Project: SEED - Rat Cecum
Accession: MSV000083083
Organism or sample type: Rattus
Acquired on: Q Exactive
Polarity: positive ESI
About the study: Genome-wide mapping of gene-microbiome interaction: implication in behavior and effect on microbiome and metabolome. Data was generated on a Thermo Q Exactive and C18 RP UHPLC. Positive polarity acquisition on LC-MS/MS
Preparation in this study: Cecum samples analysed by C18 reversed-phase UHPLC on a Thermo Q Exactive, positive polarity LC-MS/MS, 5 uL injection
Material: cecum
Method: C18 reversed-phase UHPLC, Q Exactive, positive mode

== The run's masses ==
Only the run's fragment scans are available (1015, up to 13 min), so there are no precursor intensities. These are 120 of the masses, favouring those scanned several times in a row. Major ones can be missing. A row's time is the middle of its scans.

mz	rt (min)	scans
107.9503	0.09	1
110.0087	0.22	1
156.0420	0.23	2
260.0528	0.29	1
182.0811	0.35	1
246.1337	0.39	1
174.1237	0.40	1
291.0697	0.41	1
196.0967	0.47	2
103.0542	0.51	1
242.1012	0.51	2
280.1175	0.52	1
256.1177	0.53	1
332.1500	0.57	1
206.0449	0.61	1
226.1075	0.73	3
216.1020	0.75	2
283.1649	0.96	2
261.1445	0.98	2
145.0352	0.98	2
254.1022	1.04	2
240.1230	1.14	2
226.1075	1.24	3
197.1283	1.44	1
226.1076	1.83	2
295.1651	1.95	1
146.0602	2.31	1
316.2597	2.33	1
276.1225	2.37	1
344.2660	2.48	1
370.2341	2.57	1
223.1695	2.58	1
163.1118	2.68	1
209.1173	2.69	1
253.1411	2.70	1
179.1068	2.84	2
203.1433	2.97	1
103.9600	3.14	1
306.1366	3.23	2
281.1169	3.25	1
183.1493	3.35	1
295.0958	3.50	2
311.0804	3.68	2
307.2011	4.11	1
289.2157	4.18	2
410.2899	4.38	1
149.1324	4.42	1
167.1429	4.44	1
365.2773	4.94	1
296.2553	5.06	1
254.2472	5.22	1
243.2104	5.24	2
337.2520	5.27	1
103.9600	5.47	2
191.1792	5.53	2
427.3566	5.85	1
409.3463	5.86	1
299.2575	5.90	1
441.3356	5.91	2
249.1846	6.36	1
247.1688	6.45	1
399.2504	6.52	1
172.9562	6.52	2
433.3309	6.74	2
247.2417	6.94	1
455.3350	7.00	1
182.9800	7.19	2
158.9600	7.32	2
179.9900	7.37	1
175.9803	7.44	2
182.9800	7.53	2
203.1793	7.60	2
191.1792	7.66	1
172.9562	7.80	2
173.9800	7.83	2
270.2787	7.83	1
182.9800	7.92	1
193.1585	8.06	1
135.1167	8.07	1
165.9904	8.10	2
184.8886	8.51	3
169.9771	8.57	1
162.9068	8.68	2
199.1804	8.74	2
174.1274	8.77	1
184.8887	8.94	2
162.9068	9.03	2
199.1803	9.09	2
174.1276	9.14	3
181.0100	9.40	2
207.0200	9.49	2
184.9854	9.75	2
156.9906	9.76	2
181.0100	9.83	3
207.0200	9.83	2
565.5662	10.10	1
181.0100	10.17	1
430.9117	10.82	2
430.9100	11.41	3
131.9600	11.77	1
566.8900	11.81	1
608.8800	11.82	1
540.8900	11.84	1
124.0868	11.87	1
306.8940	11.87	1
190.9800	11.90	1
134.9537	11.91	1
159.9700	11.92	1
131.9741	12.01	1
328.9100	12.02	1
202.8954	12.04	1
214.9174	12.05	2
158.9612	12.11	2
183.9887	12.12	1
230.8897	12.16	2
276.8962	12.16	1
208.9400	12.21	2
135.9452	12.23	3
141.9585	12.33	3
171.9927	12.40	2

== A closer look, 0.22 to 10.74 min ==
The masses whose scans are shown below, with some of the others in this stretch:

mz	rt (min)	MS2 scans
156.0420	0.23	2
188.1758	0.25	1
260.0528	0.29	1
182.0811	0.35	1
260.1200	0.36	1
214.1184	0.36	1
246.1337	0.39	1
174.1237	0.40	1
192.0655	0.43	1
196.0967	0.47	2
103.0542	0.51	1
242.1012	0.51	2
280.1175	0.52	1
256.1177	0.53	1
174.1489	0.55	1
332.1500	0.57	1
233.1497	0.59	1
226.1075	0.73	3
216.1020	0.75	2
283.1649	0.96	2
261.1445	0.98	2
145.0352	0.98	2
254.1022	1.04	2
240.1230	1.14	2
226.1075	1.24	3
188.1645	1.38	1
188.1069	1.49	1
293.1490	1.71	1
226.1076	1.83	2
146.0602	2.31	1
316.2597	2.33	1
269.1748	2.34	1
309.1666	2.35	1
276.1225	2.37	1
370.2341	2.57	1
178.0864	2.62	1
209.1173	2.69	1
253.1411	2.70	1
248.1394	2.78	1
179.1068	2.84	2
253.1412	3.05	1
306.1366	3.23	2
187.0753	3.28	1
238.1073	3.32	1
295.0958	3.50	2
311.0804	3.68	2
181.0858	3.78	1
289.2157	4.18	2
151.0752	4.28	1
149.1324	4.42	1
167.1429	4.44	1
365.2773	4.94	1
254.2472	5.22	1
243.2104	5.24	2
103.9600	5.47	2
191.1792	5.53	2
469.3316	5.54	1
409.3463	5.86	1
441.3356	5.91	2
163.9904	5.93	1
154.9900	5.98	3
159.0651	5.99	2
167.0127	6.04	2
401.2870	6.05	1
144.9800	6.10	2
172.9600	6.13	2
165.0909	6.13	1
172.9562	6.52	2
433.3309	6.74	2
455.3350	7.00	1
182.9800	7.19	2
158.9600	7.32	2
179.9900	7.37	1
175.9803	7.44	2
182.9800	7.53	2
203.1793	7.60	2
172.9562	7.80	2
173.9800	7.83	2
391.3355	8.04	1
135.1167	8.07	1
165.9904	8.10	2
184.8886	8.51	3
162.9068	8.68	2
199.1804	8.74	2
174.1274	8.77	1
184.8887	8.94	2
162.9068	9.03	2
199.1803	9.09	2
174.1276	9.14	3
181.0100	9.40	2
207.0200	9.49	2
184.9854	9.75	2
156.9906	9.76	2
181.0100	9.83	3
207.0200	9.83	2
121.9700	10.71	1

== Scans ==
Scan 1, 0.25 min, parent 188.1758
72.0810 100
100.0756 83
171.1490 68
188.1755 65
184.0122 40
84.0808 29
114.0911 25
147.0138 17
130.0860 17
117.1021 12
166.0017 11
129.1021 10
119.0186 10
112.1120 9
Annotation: C9H22N3O+; most likely C9H21N3O as [M+H]+. No structure assigned. Confidence 0.99.
Chance of each structure for C9H21N3O [M+H]+:
- N1-Acetylspermidine, CC(=O)NCCCNCCCCN: 0.16
- something else: 0.84

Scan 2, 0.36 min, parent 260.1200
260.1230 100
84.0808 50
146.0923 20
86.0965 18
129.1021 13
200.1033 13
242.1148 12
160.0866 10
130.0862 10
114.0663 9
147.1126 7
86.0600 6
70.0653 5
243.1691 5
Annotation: By mass alone: 160.0866 C9H10N3+, 147.1126 C6H15N2O2+, 146.0923 C5H12N3O2+, 130.0862 C6H12NO2+, 129.1021 C6H13N2O+.

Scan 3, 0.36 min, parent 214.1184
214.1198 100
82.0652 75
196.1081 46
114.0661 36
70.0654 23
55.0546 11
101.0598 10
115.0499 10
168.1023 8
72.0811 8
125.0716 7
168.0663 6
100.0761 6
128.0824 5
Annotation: The ion is C9H16N3O3+. Confidence 0.99.

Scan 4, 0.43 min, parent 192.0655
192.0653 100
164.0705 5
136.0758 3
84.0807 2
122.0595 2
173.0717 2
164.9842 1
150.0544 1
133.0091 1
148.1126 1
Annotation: The ion is C10H10NO3+. Confidence 1.00.

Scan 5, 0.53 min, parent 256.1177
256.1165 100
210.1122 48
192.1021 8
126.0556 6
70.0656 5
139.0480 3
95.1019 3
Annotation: C12H18NO5+; most likely C12H17NO5 as [M+H]+. No structure assigned. Confidence 0.87. Likely class: Carboxylic acids and derivatives.

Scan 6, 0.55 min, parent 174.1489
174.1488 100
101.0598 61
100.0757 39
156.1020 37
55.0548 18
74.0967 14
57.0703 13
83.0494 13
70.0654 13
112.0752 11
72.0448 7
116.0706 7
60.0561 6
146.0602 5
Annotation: C9H20NO2+; most likely C9H19NO2 as [M+H]+. No structure assigned. Confidence 0.93.

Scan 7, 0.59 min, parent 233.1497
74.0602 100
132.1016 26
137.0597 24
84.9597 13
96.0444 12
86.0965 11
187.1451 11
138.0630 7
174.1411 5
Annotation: C10H21N2O4+; most likely C10H20N2O4 as [M+H]+. No structure assigned. Confidence 0.99. Likely class: Carboxylic acids and derivatives.

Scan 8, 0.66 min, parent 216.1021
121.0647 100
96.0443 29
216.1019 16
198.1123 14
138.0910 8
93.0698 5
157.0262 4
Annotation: C13H14NO2+; most likely C13H13NO2 as [M+H]+. No structure assigned. Confidence 0.80.

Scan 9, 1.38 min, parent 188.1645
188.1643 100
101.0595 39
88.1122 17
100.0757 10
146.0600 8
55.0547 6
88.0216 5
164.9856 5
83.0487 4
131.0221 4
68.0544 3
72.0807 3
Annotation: C10H22NO2+; most likely C10H21NO2 as [M+H]+. No structure assigned. Confidence 0.97.

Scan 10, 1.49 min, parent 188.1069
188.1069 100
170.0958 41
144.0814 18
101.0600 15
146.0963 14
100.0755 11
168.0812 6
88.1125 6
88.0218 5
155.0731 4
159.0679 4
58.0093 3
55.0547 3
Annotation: The ion is C12H14NO+. Confidence 1.00.

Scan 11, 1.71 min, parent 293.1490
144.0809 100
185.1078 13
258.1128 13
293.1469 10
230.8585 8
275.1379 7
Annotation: C15H21N2O4+; most likely C15H20N2O4 as [M+H]+. No structure assigned. Confidence 0.81.
Chance of each structure for C15H20N2O4 [M+H]+:
- 2-[2-(1H-indol-3-yl)ethylamino]oxane-3,4,5-triol, OC1COC(NCCc2c[nH]c3ccccc23)C(O)C1O: 0.08
- OCC(O)C(O)C(O)C1NCCc2c1[nH]c1ccccc21 (in silico): 0.08
- something else: 0.84

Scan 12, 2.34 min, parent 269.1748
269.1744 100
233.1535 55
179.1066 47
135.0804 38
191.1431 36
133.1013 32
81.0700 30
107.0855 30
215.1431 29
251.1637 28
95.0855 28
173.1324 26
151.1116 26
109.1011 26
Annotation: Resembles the [M+H]+ spectrum of Verrucarol (CC1=CC2OC3CC(O)C(C)(C2(CO)CC1)C31CO1, m/z 267.1591); the precursor differs by +H2. Ion C15H25O4+, neutral C15H24O4. The formula is firmer than the structure.

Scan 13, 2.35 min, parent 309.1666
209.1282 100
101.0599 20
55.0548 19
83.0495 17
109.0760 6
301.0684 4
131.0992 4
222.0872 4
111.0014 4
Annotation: By mass alone: 109.0760 C6H9N2+, 101.0599 C5H9O2+, 83.0495 C5H7O+, 55.0548 C4H7+. Tentative formulas, best first: C13H21N6O3+ 0.27.

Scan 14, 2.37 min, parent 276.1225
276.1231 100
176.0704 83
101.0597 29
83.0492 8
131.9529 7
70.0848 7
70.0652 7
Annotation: The ion is C15H18NO4+. Confidence 0.99.

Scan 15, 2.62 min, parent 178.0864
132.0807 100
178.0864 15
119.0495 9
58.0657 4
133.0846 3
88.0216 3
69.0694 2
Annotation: C10H12NO2+; most likely C10H11NO2 as [M+H]+. No structure assigned. Confidence 0.95.
Chance of each structure for C10H11NO2 [M+H]+:
- 1,2,3,4-Tetrahydroisoquinoline-3-carboxylic acid, O=C(O)C1Cc2ccccc2CN1: 0.12
- O=C(O)C1NCCc2ccccc21: 0.03
- something else: 0.85

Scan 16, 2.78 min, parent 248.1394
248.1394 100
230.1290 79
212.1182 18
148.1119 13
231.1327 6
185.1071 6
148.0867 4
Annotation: C13H18N3O2+; most likely C13H17N3O2 as [M+H]+. No structure assigned. Confidence 0.73.
Chance of each structure for C13H17N3O2 [M+H]+:
- OC12ONC(c3ccccn3)C1N1CCC2CC1: 0.06
- 5-[(3-cyano-4,6-dimethyl-2-pyridinyl)amino]pentanoic acid, Cc1cc(C)c(C#N)c(NCCCCC(=O)O)n1: 0.04
- something else: 0.90

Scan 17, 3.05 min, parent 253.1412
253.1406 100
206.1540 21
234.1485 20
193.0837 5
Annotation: Best ion formula, uncertain: C12H22NaO4+.

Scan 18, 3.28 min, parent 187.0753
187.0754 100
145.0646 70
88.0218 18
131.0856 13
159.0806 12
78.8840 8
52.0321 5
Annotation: The ion is C12H11O2+. Confidence 0.99.

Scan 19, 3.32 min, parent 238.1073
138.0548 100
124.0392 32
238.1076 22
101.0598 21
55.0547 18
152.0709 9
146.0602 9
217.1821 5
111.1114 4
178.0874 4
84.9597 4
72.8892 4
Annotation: C12H16NO4+; most likely C12H16NO4 as [M]+. No structure assigned. Confidence 0.71.
Chance of each structure for C12H16NO4 [M]+:
- COC(=O)c1ccc[n+](CCCCC(=O)O)c1 (in silico): 0.19
- COC(=O)c1cccc[n+]1CCCCC(=O)O (in silico): 0.04
- something else: 0.77

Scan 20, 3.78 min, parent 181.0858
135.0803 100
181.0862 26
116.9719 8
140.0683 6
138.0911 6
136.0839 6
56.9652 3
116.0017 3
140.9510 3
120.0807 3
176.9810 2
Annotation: C10H13O3+; most likely C10H12O3 as [M+H]+. No structure assigned. Confidence 0.95.

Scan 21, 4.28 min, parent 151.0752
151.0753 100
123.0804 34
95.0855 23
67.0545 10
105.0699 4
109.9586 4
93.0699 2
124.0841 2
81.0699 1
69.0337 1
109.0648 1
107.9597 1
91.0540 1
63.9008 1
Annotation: C9H11O2+; most likely C9H10O2 as [M+H]+. No structure assigned. Confidence 0.72.
Chance of each structure for C9H10O2 [M+H]+:
- 2-Ethyl-4-(2-furanyl)-2-propenal, CCC(C=O)=Cc1ccco1: 0.12
- 2-methyl-3-(3-methylfuran-2-yl)prop-2-enal, CC(C=O)=Cc1occc1C: 0.06
- something else: 0.82

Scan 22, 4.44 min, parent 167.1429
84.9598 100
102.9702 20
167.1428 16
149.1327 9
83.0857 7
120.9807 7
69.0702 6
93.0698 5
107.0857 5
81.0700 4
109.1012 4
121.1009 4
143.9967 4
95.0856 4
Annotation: The ion is C11H19O+. Much of the strong signal is not assigned to this ion.

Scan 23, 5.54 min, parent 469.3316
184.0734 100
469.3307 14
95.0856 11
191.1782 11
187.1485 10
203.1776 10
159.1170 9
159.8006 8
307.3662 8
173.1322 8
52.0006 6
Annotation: By mass alone: 173.1322 C13H17+, 159.1170 C12H15+, 95.0856 C7H11+. Tentative formulas, best first: C30H45O4+ 0.47.

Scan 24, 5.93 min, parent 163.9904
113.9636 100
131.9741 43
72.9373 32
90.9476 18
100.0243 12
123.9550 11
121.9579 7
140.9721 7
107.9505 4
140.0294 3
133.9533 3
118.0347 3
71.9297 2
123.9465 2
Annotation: Reads as inorganic or metal-containing ion. Confidence 0.80.

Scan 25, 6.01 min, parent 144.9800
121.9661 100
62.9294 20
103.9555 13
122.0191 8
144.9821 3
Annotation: Reads as inorganic or metal-containing ion. This scan alone may not settle the call. Confidence 0.78.

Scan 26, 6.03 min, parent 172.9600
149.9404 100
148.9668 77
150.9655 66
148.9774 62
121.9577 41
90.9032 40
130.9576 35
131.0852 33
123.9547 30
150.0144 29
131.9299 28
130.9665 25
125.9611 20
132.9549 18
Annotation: Reads as inorganic or metal-containing ion. Confidence 0.80.

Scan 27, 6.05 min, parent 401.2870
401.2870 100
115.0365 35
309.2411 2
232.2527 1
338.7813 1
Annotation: Best ion formula, uncertain: C20H42NaO6+. Confidence 0.61.
Chance of each structure for C20H42O6 [M+Na]+:
- 3-[5-(trimethoxymethyl)tridecoxy]propane-1,2-diol, CCCCCCCCC(CCCCOCC(O)CO)C(OC)(OC)OC: 0.07
- 3-[2-(triethoxymethyl)decoxy]propane-1,2-diol, CCCCCCCCC(COCC(O)CO)C(OCC)(OCC)OCC: 0.03
- something else: 0.90

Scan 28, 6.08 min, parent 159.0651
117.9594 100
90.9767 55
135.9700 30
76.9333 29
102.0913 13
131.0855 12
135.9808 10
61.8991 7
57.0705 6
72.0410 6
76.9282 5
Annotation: Reads as inorganic or metal-containing ion. Confidence 0.80.

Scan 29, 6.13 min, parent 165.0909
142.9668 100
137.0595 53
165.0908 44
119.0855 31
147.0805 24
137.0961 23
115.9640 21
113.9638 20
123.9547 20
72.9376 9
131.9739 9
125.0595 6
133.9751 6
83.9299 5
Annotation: Neutral losses: H2O to 147.0805, CO to 137.0961, C2H4 to 137.0595, CH2O2 to 119.0855. C10H13O2+; most likely C10H12O2 as [M+H]+. No structure assigned.

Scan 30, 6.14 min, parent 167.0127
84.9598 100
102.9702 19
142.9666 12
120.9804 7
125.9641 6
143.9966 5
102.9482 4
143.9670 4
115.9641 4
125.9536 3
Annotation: Reads as inorganic or metal-containing ion. Confidence 0.80.

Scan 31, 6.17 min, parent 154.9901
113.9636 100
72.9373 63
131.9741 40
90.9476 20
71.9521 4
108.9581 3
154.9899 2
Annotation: Reads as inorganic or metal-containing ion. Confidence 0.80.

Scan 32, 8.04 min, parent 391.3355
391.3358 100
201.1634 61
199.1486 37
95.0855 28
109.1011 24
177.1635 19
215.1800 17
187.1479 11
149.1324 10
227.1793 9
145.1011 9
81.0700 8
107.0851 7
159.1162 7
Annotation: Best ion formula, uncertain: C29H43+. This ion alone may not settle the call. Confidence 0.89.

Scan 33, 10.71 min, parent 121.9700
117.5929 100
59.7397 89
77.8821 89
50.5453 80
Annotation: Reads as inorganic or metal-containing ion. This scan alone may not settle the call. Confidence 0.77.

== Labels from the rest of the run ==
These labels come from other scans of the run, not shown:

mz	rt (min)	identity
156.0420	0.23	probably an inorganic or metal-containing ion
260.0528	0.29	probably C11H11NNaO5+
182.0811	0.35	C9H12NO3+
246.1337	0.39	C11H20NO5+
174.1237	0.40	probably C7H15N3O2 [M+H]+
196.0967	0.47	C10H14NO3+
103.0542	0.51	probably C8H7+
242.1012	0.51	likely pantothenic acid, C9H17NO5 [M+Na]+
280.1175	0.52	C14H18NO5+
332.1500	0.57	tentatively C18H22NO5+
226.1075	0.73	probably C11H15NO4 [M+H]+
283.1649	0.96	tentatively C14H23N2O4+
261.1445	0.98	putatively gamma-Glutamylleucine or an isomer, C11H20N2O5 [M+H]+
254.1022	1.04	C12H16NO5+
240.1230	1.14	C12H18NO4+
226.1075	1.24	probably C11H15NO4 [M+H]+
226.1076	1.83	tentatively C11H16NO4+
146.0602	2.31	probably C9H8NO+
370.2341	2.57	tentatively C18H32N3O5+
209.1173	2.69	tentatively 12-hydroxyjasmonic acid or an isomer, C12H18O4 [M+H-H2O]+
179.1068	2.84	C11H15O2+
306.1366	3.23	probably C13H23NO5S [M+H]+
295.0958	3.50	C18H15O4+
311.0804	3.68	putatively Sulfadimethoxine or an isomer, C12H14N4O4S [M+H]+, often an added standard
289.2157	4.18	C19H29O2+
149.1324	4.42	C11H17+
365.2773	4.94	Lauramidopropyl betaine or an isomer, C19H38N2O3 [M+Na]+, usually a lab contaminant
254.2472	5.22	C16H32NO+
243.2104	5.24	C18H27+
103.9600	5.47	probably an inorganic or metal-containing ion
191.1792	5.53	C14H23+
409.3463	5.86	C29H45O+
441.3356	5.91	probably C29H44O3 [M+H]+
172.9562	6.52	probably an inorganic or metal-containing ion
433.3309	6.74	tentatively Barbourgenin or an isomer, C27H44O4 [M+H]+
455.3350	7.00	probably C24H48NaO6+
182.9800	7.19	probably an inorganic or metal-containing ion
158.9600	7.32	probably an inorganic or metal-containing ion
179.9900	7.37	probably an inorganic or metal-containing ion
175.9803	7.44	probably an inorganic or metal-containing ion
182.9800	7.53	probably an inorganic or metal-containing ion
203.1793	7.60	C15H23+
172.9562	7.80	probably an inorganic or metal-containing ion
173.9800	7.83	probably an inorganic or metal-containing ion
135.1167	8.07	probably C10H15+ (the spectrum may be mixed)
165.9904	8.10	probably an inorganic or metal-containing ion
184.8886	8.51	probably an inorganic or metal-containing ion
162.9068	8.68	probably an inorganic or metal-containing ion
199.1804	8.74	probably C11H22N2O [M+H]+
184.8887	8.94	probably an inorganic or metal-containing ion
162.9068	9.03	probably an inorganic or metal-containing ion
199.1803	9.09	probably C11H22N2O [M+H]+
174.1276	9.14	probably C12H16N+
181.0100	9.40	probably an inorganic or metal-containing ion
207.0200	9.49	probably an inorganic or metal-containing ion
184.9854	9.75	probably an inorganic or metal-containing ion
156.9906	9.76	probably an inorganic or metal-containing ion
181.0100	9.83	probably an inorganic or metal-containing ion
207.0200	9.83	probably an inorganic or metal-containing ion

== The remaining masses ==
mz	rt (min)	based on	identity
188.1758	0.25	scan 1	probably C9H21N3O [M+H]+
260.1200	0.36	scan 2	not assigned
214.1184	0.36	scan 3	C9H16N3O3+
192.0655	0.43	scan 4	C10H10NO3+
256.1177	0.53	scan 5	probably C12H17NO5 [M+H]+
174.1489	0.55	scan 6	probably C9H19NO2 [M+H]+
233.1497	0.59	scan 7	probably C10H20N2O4 [M+H]+
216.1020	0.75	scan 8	probably C13H13NO2 [M+H]+
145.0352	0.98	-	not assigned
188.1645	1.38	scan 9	probably C10H21NO2 [M+H]+
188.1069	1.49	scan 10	C12H14NO+
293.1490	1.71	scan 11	probably C15H20N2O4 [M+H]+
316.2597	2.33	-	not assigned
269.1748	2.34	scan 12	probably C15H24O4 [M+H]+
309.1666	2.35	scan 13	not assigned
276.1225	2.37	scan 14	C15H18NO4+
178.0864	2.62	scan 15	probably C10H11NO2 [M+H]+
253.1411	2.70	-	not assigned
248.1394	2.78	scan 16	probably C13H17N3O2 [M+H]+
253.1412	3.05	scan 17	tentatively C12H22NaO4+
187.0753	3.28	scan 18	C12H11O2+
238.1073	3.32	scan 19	probably C12H16NO4 [M]+
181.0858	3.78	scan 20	probably C10H12O3 [M+H]+
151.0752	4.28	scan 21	probably C9H10O2 [M+H]+
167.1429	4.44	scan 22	probably C11H19O+ (the spectrum may be mixed)
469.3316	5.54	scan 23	not assigned
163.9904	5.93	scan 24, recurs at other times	probably an inorganic or metal-containing ion (perhaps background, or a peak's tail)
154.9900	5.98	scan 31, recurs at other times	probably an inorganic or metal-containing ion (perhaps background, or a peak's tail)
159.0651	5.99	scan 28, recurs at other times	probably an inorganic or metal-containing ion (perhaps background, or a peak's tail)
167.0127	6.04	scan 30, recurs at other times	probably an inorganic or metal-containing ion (perhaps background, or a peak's tail)
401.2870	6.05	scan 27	tentatively C20H42NaO6+
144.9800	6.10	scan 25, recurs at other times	probably an inorganic or metal-containing ion (perhaps background, or a peak's tail)
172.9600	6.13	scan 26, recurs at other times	probably an inorganic or metal-containing ion (perhaps background, or a peak's tail)
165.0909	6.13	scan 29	probably C10H12O2 [M+H]+
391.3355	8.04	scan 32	tentatively C29H43+
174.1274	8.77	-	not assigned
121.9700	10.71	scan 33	probably an inorganic or metal-containing ion